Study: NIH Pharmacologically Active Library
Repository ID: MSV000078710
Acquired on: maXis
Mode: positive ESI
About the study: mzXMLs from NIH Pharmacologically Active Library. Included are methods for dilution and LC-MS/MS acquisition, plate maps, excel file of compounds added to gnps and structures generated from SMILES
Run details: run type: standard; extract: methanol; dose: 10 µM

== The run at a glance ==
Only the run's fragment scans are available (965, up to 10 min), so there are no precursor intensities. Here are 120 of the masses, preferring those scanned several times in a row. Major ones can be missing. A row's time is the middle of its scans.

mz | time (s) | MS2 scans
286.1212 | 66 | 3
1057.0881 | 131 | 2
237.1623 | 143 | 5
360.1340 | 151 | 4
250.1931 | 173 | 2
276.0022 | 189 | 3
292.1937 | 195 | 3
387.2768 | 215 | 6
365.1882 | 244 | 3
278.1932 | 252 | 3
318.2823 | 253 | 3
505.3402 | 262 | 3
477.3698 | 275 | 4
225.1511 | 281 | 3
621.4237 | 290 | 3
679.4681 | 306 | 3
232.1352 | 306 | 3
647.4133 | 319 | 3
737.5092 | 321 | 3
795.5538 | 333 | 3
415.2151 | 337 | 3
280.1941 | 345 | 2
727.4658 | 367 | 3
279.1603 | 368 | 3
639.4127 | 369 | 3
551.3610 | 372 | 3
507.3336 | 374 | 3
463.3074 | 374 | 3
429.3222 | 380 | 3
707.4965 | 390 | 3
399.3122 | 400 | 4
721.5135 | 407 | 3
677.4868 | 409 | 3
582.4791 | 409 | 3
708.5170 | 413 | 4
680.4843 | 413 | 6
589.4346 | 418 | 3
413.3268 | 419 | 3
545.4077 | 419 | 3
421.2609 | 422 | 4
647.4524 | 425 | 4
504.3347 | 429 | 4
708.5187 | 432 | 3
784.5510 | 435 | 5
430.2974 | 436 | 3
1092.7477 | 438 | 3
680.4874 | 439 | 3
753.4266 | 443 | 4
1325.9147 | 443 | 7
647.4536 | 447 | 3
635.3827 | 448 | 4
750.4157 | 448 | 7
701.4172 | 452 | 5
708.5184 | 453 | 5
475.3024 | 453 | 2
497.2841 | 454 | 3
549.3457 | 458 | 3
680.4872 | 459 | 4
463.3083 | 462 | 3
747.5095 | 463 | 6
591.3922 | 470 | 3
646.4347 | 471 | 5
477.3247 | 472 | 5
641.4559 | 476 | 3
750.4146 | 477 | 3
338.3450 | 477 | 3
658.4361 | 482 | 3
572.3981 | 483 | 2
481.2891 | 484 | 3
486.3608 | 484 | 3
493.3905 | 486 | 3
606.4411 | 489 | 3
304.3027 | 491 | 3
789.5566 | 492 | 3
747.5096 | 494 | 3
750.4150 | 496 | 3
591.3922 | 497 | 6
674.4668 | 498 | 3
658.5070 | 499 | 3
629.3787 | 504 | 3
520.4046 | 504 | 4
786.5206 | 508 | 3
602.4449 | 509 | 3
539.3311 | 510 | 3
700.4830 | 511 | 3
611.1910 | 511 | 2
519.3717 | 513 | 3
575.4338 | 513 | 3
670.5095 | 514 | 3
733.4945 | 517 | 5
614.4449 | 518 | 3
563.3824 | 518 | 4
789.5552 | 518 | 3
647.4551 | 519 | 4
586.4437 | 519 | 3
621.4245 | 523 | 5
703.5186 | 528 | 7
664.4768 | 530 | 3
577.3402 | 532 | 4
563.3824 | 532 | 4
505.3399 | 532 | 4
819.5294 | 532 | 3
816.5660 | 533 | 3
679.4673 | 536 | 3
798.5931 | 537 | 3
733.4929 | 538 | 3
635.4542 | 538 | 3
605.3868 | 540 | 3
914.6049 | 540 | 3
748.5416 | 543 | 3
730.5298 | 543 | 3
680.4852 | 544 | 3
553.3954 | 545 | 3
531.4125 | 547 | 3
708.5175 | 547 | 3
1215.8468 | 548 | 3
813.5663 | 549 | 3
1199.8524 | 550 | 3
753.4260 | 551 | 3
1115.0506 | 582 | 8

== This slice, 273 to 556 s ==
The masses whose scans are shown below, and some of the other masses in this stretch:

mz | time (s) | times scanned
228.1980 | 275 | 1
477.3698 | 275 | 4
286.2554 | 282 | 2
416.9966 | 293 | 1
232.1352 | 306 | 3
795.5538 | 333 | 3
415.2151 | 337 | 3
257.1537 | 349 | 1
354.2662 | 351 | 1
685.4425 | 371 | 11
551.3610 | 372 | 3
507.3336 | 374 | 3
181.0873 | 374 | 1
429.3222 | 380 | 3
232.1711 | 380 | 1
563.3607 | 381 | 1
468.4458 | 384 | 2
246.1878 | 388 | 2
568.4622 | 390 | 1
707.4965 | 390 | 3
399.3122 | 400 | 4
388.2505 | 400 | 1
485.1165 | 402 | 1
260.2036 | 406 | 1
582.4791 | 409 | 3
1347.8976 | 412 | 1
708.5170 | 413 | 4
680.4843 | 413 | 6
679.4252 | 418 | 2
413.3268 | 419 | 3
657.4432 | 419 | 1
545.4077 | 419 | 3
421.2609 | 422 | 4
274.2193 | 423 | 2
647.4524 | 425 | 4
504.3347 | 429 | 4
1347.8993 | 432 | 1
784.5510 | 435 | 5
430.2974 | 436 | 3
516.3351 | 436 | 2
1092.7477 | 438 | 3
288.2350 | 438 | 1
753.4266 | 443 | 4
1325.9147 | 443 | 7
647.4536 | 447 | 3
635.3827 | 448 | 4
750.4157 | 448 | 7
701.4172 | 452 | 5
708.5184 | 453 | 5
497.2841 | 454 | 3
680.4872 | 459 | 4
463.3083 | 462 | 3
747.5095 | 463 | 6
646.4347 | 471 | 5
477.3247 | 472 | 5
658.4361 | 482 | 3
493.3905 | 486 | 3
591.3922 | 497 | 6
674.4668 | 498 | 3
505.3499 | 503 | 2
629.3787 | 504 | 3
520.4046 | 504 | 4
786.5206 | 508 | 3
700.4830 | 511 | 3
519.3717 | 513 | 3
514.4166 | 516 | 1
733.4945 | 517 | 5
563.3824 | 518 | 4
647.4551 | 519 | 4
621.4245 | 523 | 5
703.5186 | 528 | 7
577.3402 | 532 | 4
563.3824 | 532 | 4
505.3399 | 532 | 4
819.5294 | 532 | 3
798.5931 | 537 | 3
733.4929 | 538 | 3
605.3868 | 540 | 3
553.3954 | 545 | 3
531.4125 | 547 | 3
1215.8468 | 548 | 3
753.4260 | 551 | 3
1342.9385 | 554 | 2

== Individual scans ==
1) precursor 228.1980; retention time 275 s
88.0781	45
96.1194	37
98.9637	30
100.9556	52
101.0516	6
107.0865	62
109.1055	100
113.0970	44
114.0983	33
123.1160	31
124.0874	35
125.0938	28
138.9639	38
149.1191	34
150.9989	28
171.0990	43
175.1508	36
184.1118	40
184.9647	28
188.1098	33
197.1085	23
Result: Ion formula probably C13H26NO2+. A better scan would help confirm this. Much of the strong signal is not assigned to this ion.

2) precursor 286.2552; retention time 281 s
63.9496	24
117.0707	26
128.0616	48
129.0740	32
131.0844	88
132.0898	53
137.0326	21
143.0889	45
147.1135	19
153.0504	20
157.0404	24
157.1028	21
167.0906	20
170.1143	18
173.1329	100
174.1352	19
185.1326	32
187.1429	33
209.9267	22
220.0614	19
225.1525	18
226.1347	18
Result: The ion is C20H32N+. Much of the strong signal is not assigned to this ion.

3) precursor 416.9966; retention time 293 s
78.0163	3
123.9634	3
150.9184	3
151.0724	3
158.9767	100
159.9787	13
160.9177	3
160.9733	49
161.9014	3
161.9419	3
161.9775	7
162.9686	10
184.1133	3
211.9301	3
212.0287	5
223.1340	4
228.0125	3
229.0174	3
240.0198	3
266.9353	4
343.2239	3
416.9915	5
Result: Likely inorganic or metal-containing ion. Estimated probability 0.80.

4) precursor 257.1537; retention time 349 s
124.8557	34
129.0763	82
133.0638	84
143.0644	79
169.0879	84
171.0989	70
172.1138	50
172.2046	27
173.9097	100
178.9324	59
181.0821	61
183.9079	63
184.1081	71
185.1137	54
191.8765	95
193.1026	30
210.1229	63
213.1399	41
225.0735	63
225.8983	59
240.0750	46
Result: Ion formula probably C15H22NaO2+. This ion alone may not settle the call. Much of the strong signal is not assigned to this ion.

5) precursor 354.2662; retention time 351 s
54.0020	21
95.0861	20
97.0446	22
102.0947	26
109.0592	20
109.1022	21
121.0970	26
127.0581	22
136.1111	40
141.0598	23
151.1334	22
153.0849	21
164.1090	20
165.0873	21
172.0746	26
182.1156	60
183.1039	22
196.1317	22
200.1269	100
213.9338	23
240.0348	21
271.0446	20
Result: Ion formula probably C20H36NO4+. Much of the strong signal is not assigned to this ion.

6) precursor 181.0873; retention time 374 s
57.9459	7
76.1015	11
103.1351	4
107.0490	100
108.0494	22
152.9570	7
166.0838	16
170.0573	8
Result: Ion formula probably C10H13O3+. Estimated probability 0.52.
Assigned peaks: 107.0490: C7H7O+ (loss of C3H6O2)

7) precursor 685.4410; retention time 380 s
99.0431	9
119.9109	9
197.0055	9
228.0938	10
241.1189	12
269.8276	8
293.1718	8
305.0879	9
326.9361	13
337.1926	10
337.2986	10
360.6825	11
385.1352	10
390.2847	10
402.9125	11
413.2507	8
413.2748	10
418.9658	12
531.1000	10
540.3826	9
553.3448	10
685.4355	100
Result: Ion formula probably C42H63NaO4P+. This ion alone may not settle the call.

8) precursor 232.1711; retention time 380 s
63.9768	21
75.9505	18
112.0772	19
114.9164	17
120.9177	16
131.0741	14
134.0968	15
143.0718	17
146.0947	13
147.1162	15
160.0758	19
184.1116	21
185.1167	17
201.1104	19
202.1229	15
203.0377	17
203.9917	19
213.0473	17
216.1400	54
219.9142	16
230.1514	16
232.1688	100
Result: Ion formula probably C15H22NO+. A better scan would help confirm this.

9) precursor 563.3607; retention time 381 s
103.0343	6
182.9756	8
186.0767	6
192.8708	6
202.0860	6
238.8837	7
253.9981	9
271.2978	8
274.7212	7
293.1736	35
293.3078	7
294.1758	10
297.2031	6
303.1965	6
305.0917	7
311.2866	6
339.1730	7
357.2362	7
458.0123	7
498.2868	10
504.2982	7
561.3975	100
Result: Ion formula probably C30H52NaO8+. A better scan would help confirm this.

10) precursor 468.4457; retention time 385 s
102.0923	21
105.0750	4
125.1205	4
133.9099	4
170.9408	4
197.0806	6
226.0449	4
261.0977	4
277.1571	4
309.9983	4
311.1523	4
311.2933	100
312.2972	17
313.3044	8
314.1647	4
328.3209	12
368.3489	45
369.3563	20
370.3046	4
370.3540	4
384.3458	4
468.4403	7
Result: [M+H]+ of C29H57NO3; probably CCCCCCCCCCCCCCCCCC(=O)OCCN1C(C)(C)CC(O)CC1(C)C or a near isomer. Estimated probability 0.70. Class: Fatty Acyls. A better scan would help confirm this.
Assigned peaks: 102.0923: C5H12NO+; 311.2933: C20H39O2+; 328.3209: C20H42NO2+; 368.3489: C23H46NO2+; 468.4403: C29H58NO3+ (precursor)

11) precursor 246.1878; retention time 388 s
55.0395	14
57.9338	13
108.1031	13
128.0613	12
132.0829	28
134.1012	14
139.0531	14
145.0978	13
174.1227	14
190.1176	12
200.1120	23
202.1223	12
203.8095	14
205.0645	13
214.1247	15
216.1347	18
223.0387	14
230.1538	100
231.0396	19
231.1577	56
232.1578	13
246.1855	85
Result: Ion formula probably C16H24NO+. A better scan would help confirm this. Much of the strong signal is not assigned to this ion.

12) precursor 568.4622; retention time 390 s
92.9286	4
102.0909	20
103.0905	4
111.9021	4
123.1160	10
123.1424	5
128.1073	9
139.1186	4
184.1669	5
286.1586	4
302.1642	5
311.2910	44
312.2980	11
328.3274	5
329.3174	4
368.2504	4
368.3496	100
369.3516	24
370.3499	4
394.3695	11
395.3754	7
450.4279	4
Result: Ion C33H62NO6+, likely [M+H]+ of C33H61NO6; structure open. Estimated probability 0.83.
Assigned peaks: 102.0909: C5H12NO+; 123.1160: C9H15+; 128.1073: C7H14NO+; 184.1669: C11H22NO+; 311.2910: C20H39O2+; 329.3174: C24H41+; 368.3496: C23H46NO2+; 394.3695: C25H48NO2+; 450.4279: C29H56NO2+
Structure candidates for C33H61NO6 [M+H]+, most likely first: CCCCCCCCCCCCCCCCCC(=O)OCCN1C(C)(C)CC(OC(=O)CCC(=O)O)CC1(C)C (in silico) 0.22; not listed 0.78

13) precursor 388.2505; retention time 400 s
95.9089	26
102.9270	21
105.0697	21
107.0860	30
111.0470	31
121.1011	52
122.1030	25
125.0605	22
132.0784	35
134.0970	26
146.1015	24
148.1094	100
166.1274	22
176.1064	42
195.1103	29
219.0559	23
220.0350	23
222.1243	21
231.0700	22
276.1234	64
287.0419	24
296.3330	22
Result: Ion formula probably C21H35NNaO4+. This ion alone may not settle the call.

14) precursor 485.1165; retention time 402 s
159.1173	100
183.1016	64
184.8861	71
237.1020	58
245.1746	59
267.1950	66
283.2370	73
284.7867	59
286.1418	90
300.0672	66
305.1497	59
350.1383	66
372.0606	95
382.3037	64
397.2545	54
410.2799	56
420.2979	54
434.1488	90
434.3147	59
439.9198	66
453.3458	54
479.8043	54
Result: Ion formula probably C23H21F3N2NaO3S+. This ion alone may not settle the call. Much of the strong signal is not assigned to this ion.

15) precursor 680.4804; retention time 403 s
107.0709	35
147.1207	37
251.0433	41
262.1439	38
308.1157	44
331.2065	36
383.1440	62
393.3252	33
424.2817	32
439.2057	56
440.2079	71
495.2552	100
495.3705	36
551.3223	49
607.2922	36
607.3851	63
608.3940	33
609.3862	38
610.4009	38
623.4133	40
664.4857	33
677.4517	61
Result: Ion formula probably C42H67NO4P+. A better scan would help confirm this.

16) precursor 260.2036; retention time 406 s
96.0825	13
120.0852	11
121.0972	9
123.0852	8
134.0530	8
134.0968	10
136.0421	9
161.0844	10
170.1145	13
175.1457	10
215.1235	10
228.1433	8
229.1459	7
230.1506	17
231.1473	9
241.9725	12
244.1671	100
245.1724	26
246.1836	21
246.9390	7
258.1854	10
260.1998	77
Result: Ion formula probably C17H26NO+. A better scan would help confirm this. Estimated probability 0.77.
Assigned peaks: 134.0968: C9H12N+; 175.1457: C13H19+ (loss of C4H7NO); 230.1506: C15H20NO+ (loss of C2H6); 244.1671: C16H22NO+ (loss of CH4); 246.1836: C16H24NO+ (loss of CH2); 260.1998: C17H26NO+ (precursor)

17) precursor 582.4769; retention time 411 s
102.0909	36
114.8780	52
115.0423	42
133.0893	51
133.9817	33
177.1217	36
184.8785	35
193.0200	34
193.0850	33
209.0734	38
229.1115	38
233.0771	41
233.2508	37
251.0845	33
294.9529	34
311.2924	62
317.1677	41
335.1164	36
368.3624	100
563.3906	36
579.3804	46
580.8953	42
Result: Ion formula probably C34H64NO6+. A better scan would help confirm this. Much of the strong signal is not assigned to this ion.

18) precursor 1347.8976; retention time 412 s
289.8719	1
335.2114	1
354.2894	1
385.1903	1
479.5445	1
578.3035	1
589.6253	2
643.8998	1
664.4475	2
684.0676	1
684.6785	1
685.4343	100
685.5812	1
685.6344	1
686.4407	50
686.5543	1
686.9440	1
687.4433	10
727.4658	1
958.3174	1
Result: The ion is C84H126NaO8P2+. This ion alone may not settle the call. Much of the strong signal is not assigned to this ion.

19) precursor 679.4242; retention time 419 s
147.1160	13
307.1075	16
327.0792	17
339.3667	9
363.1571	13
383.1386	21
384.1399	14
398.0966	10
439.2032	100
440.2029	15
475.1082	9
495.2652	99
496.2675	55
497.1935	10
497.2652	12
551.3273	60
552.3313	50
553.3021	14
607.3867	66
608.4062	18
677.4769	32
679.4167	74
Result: Ion formula probably C39H60NaO8+. This ion alone may not settle the call. Estimated probability 0.70.
Assigned peaks: 147.1160: C11H15+; 439.2032: C24H32NaO6+; 495.2652: C28H40NaO6+; 551.3273: C32H48NaO6+; 679.4167: C39H60NaO8+ (precursor)

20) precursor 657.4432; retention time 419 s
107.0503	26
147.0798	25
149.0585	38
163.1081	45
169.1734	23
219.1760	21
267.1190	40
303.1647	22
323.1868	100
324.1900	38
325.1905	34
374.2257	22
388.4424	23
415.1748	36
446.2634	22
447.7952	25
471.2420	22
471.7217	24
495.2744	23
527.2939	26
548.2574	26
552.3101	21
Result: Ion C39H61O8+, likely [M+H]+ of C39H60O8; structure open. A better scan would help confirm this. Estimated probability 0.73.
Assigned peaks: 107.0503: C7H7O+; 147.0798: C10H11O+; 149.0585: C9H9O2+; 219.1760: C15H23O+; 323.1868: C18H27O5+; 325.1905: C25H25+; 415.1748: C23H27O7+; 471.2420: C27H35O7+; 527.2939: C31H43O7+
Structure candidates for C39H60O8 [M+H]+, most likely first: CC(C)(C)c1cc(CCC(=O)OCC(CO)(CO)COC(=O)CCc2cc(C(C)(C)C)c(O)c(C(C)(C)C)c2)cc(C(C)(C)C)c1O 0.45; CC(C)(C)c1cc(CCC(=O)OCC(C)(COC(=O)CCc2cc(C(C)(C)C)c(O)c(C(C)(C)C)c2)C(O)O)cc(C(C)(C)C)c1O 0.05; not listed 0.50

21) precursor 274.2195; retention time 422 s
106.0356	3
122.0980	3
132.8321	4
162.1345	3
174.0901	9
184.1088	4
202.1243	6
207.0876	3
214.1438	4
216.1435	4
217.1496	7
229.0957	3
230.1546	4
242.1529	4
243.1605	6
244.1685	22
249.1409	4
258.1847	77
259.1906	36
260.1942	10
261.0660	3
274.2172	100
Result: Ion C18H28NO+, likely [M+H]+ of C18H27NO; structure open. A better scan would help confirm this. Estimated probability 0.75.
Assigned peaks: 174.0901: C11H12NO+; 202.1243: C13H16NO+ (loss of C5H12); 230.1546: C15H20NO+ (loss of C3H8); 244.1685: C16H22NO+ (loss of C2H6); 258.1847: C17H24NO+ (loss of CH4); 274.2172: C18H28NO+ (precursor)
Structure candidates for C18H27NO [M+H]+, most likely first: 5,7-ditert-butyl-2-propan-2-yl-1,3-benzoxazole, CC(C)c1nc2cc(C(C)(C)C)cc(C(C)(C)C)c2o1 0.22; CC(C)(C)c1cc(C2=NCCC2)cc(C(C)(C)C)c1O (in silico) 0.10; 4,7-ditert-butyl-5-propan-2-ylfuro[2,3-c]pyridine, CC(C)c1nc(C(C)(C)C)c2occc2c1C(C)(C)C 0.03; not listed 0.65

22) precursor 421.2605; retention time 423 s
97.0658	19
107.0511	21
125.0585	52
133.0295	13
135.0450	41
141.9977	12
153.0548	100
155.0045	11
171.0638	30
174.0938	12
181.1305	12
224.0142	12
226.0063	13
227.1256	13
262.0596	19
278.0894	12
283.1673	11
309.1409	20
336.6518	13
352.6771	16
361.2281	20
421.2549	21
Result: Ion formula probably C24H37O6+. Estimated probability 0.60.
Assigned peaks: 97.0658: C6H9O+; 125.0585: C7H9O2+; 133.0295: C8H5O2+; 135.0450: C8H7O2+; 153.0548: C8H9O3+; 171.0638: C8H11O4+; 227.1256: C12H19O4+; 421.2549: C24H37O6+ (precursor)

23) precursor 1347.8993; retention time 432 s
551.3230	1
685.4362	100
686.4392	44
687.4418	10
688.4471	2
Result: The ion is C84H126NaO8P2+. This ion alone may not settle the call. Much of the strong signal is not assigned to this ion.

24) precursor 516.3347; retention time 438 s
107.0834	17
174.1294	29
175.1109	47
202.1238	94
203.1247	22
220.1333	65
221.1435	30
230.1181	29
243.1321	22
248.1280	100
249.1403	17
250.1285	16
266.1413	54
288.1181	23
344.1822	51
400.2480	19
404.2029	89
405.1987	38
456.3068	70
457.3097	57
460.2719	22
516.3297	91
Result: Ion C28H47NNaO6+, likely [M+Na]+ of C28H47NO6; structure open. A better scan would help confirm this. Estimated probability 0.77.
Assigned peaks: 202.1238: C13H16NO+; 220.1333: C13H18NO2+; 230.1181: C14H16NO2+; 243.1321: C14H20NaO2+; 248.1280: C14H18NO3+; 250.1285: C10H20NO6+; 288.1181: C14H19NNaO4+; 344.1822: C18H27NNaO4+; 400.2480: C22H35NNaO4+; 404.2029: C20H31NNaO6+; 456.3068: C26H43NNaO4+ (loss of C2H4O2); 516.3297: C28H47NNaO6+ (precursor)

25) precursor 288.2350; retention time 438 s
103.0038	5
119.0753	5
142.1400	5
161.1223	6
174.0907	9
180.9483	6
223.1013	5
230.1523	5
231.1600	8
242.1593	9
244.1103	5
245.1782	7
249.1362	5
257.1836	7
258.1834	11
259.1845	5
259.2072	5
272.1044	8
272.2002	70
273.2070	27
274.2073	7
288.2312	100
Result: Ion formula probably C19H30NO+. A better scan would help confirm this. Estimated probability 0.54.
Assigned peaks: 174.0907: C11H12NO+; 230.1523: C15H20NO+ (loss of C4H10); 258.1834: C17H24NO+ (loss of C2H6); 259.2072: C18H27O+ (loss of CH3N); 272.2002: C18H26NO+ (loss of CH4); 288.2312: C19H30NO+ (precursor)

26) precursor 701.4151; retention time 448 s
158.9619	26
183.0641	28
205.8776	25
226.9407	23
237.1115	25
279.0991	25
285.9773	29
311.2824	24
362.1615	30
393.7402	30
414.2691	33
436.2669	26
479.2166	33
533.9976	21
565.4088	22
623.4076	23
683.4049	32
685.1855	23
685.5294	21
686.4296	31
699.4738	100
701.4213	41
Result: Ion formula probably C42H63KO4P+. This ion alone may not settle the call.

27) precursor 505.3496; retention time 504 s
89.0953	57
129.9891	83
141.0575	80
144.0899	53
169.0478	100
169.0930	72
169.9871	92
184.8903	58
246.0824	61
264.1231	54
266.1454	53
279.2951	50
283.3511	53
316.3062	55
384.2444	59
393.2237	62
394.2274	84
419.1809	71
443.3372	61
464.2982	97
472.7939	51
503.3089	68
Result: Ion formula probably C30H49O6+. A better scan would help confirm this. Much of the strong signal is not assigned to this ion.

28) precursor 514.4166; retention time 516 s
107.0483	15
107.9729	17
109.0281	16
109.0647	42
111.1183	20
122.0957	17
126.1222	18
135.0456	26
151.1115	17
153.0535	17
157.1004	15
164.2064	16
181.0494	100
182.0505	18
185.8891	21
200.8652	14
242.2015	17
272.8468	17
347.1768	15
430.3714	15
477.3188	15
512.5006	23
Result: Ion formula probably C29H56NO6+. This ion alone may not settle the call.

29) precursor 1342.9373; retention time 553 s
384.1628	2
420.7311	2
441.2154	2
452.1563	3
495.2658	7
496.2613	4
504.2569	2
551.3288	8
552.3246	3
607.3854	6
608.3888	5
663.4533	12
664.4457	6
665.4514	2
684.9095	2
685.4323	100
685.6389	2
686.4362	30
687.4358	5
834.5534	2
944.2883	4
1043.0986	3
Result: The ion is C84H130NO8P2+. This ion alone may not settle the call. Much of the strong signal is not assigned to this ion.

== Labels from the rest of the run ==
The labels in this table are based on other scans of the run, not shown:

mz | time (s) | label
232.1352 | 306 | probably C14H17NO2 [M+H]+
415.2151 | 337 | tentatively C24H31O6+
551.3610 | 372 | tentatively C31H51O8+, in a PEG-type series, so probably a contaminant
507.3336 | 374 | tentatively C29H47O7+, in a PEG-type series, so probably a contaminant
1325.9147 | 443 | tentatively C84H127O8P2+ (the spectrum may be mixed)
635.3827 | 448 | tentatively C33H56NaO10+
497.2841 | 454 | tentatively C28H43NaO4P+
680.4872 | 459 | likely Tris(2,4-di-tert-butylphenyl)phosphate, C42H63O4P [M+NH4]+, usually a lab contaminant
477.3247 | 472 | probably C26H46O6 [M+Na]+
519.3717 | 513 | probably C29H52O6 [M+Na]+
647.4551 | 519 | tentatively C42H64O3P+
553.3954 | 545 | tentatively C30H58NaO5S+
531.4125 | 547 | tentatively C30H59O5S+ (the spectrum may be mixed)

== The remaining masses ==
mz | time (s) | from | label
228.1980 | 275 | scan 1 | tentatively C13H26NO2+ (the spectrum may be mixed)
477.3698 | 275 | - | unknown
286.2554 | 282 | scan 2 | probably C20H32N+ (the spectrum may be mixed)
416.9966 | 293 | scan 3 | probably an inorganic or metal-containing ion
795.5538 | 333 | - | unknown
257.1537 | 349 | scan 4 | tentatively C15H22NaO2+ (the spectrum may be mixed)
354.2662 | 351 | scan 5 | tentatively C20H36NO4+ (the spectrum may be mixed)
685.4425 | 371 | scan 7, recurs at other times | tentatively C42H63NaO4P+ (perhaps background, or a peak's tail)
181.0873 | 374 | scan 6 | tentatively C10H13O3+
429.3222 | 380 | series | likely an ethoxylated polymer, one of a series with steps of C2H4O
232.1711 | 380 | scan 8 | tentatively C15H22NO+
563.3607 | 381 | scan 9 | tentatively C30H52NaO8+
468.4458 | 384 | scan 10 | likely CCCCCCCCCCCCCCCCCC(=O)OCCN1C(C)(C)CC(O)CC1(C)C or an isomer, C29H57NO3 [M+H]+, usually a lab contaminant
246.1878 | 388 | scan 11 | tentatively C16H24NO+ (the spectrum may be mixed)
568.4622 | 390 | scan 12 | probably C33H61NO6 [M+H]+
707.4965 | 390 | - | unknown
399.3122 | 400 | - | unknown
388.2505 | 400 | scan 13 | tentatively C21H35NNaO4+
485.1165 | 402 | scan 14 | tentatively C23H21F3N2NaO3S+ (the spectrum may be mixed)
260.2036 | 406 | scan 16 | tentatively C17H26NO+
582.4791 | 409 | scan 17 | tentatively C34H64NO6+ (the spectrum may be mixed)
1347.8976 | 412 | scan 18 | probably C84H126NaO8P2+ (the spectrum may be mixed)
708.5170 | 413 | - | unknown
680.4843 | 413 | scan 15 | tentatively C42H67NO4P+
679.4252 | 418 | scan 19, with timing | probably [M+Na]+ of the molecule that gives 657.4432 (C39H60O8)
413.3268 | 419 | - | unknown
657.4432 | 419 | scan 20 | probably C39H60O8 [M+H]+
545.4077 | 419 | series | likely an ethoxylated polymer, one of a series with steps of C2H4O
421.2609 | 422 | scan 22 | tentatively C24H37O6+
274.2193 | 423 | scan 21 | probably C18H27NO [M+H]+
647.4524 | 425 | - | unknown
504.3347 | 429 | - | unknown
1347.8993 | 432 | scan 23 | probably C84H126NaO8P2+ (the spectrum may be mixed)
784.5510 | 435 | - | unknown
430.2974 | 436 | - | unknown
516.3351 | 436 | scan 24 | probably C28H47NO6 [M+Na]+
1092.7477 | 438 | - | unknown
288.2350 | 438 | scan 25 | tentatively C19H30NO+
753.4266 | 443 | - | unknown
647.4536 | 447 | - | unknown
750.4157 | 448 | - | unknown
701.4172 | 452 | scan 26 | tentatively C42H63KO4P+
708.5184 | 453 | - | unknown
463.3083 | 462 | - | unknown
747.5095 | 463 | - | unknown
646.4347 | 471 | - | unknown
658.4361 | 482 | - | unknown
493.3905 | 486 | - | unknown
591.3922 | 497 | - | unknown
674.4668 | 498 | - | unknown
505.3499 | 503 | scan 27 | tentatively C30H49O6+ (the spectrum may be mixed)
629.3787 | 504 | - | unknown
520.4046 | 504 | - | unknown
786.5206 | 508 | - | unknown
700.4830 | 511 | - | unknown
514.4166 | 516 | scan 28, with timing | probably [M+NH4]+ of the molecule that gives 519.3717 (C29H52O6)
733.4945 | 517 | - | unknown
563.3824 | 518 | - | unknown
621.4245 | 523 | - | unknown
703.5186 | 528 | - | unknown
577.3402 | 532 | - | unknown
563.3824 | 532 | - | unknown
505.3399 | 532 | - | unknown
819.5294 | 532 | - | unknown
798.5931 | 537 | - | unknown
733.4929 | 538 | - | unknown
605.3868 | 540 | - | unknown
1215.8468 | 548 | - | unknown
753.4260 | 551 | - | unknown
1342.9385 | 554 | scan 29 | probably C84H130NO8P2+ (the spectrum may be mixed)

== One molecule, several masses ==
- At 419 s, 2 masses probably come from one molecule, C39H60O8: 657.4432 [M+H]+ and 679.4252 [M+Na]+.
- At 513 s, 2 masses probably come from one molecule, C29H52O6: 519.3717 [M+Na]+ and 514.4166 [M+NH4]+.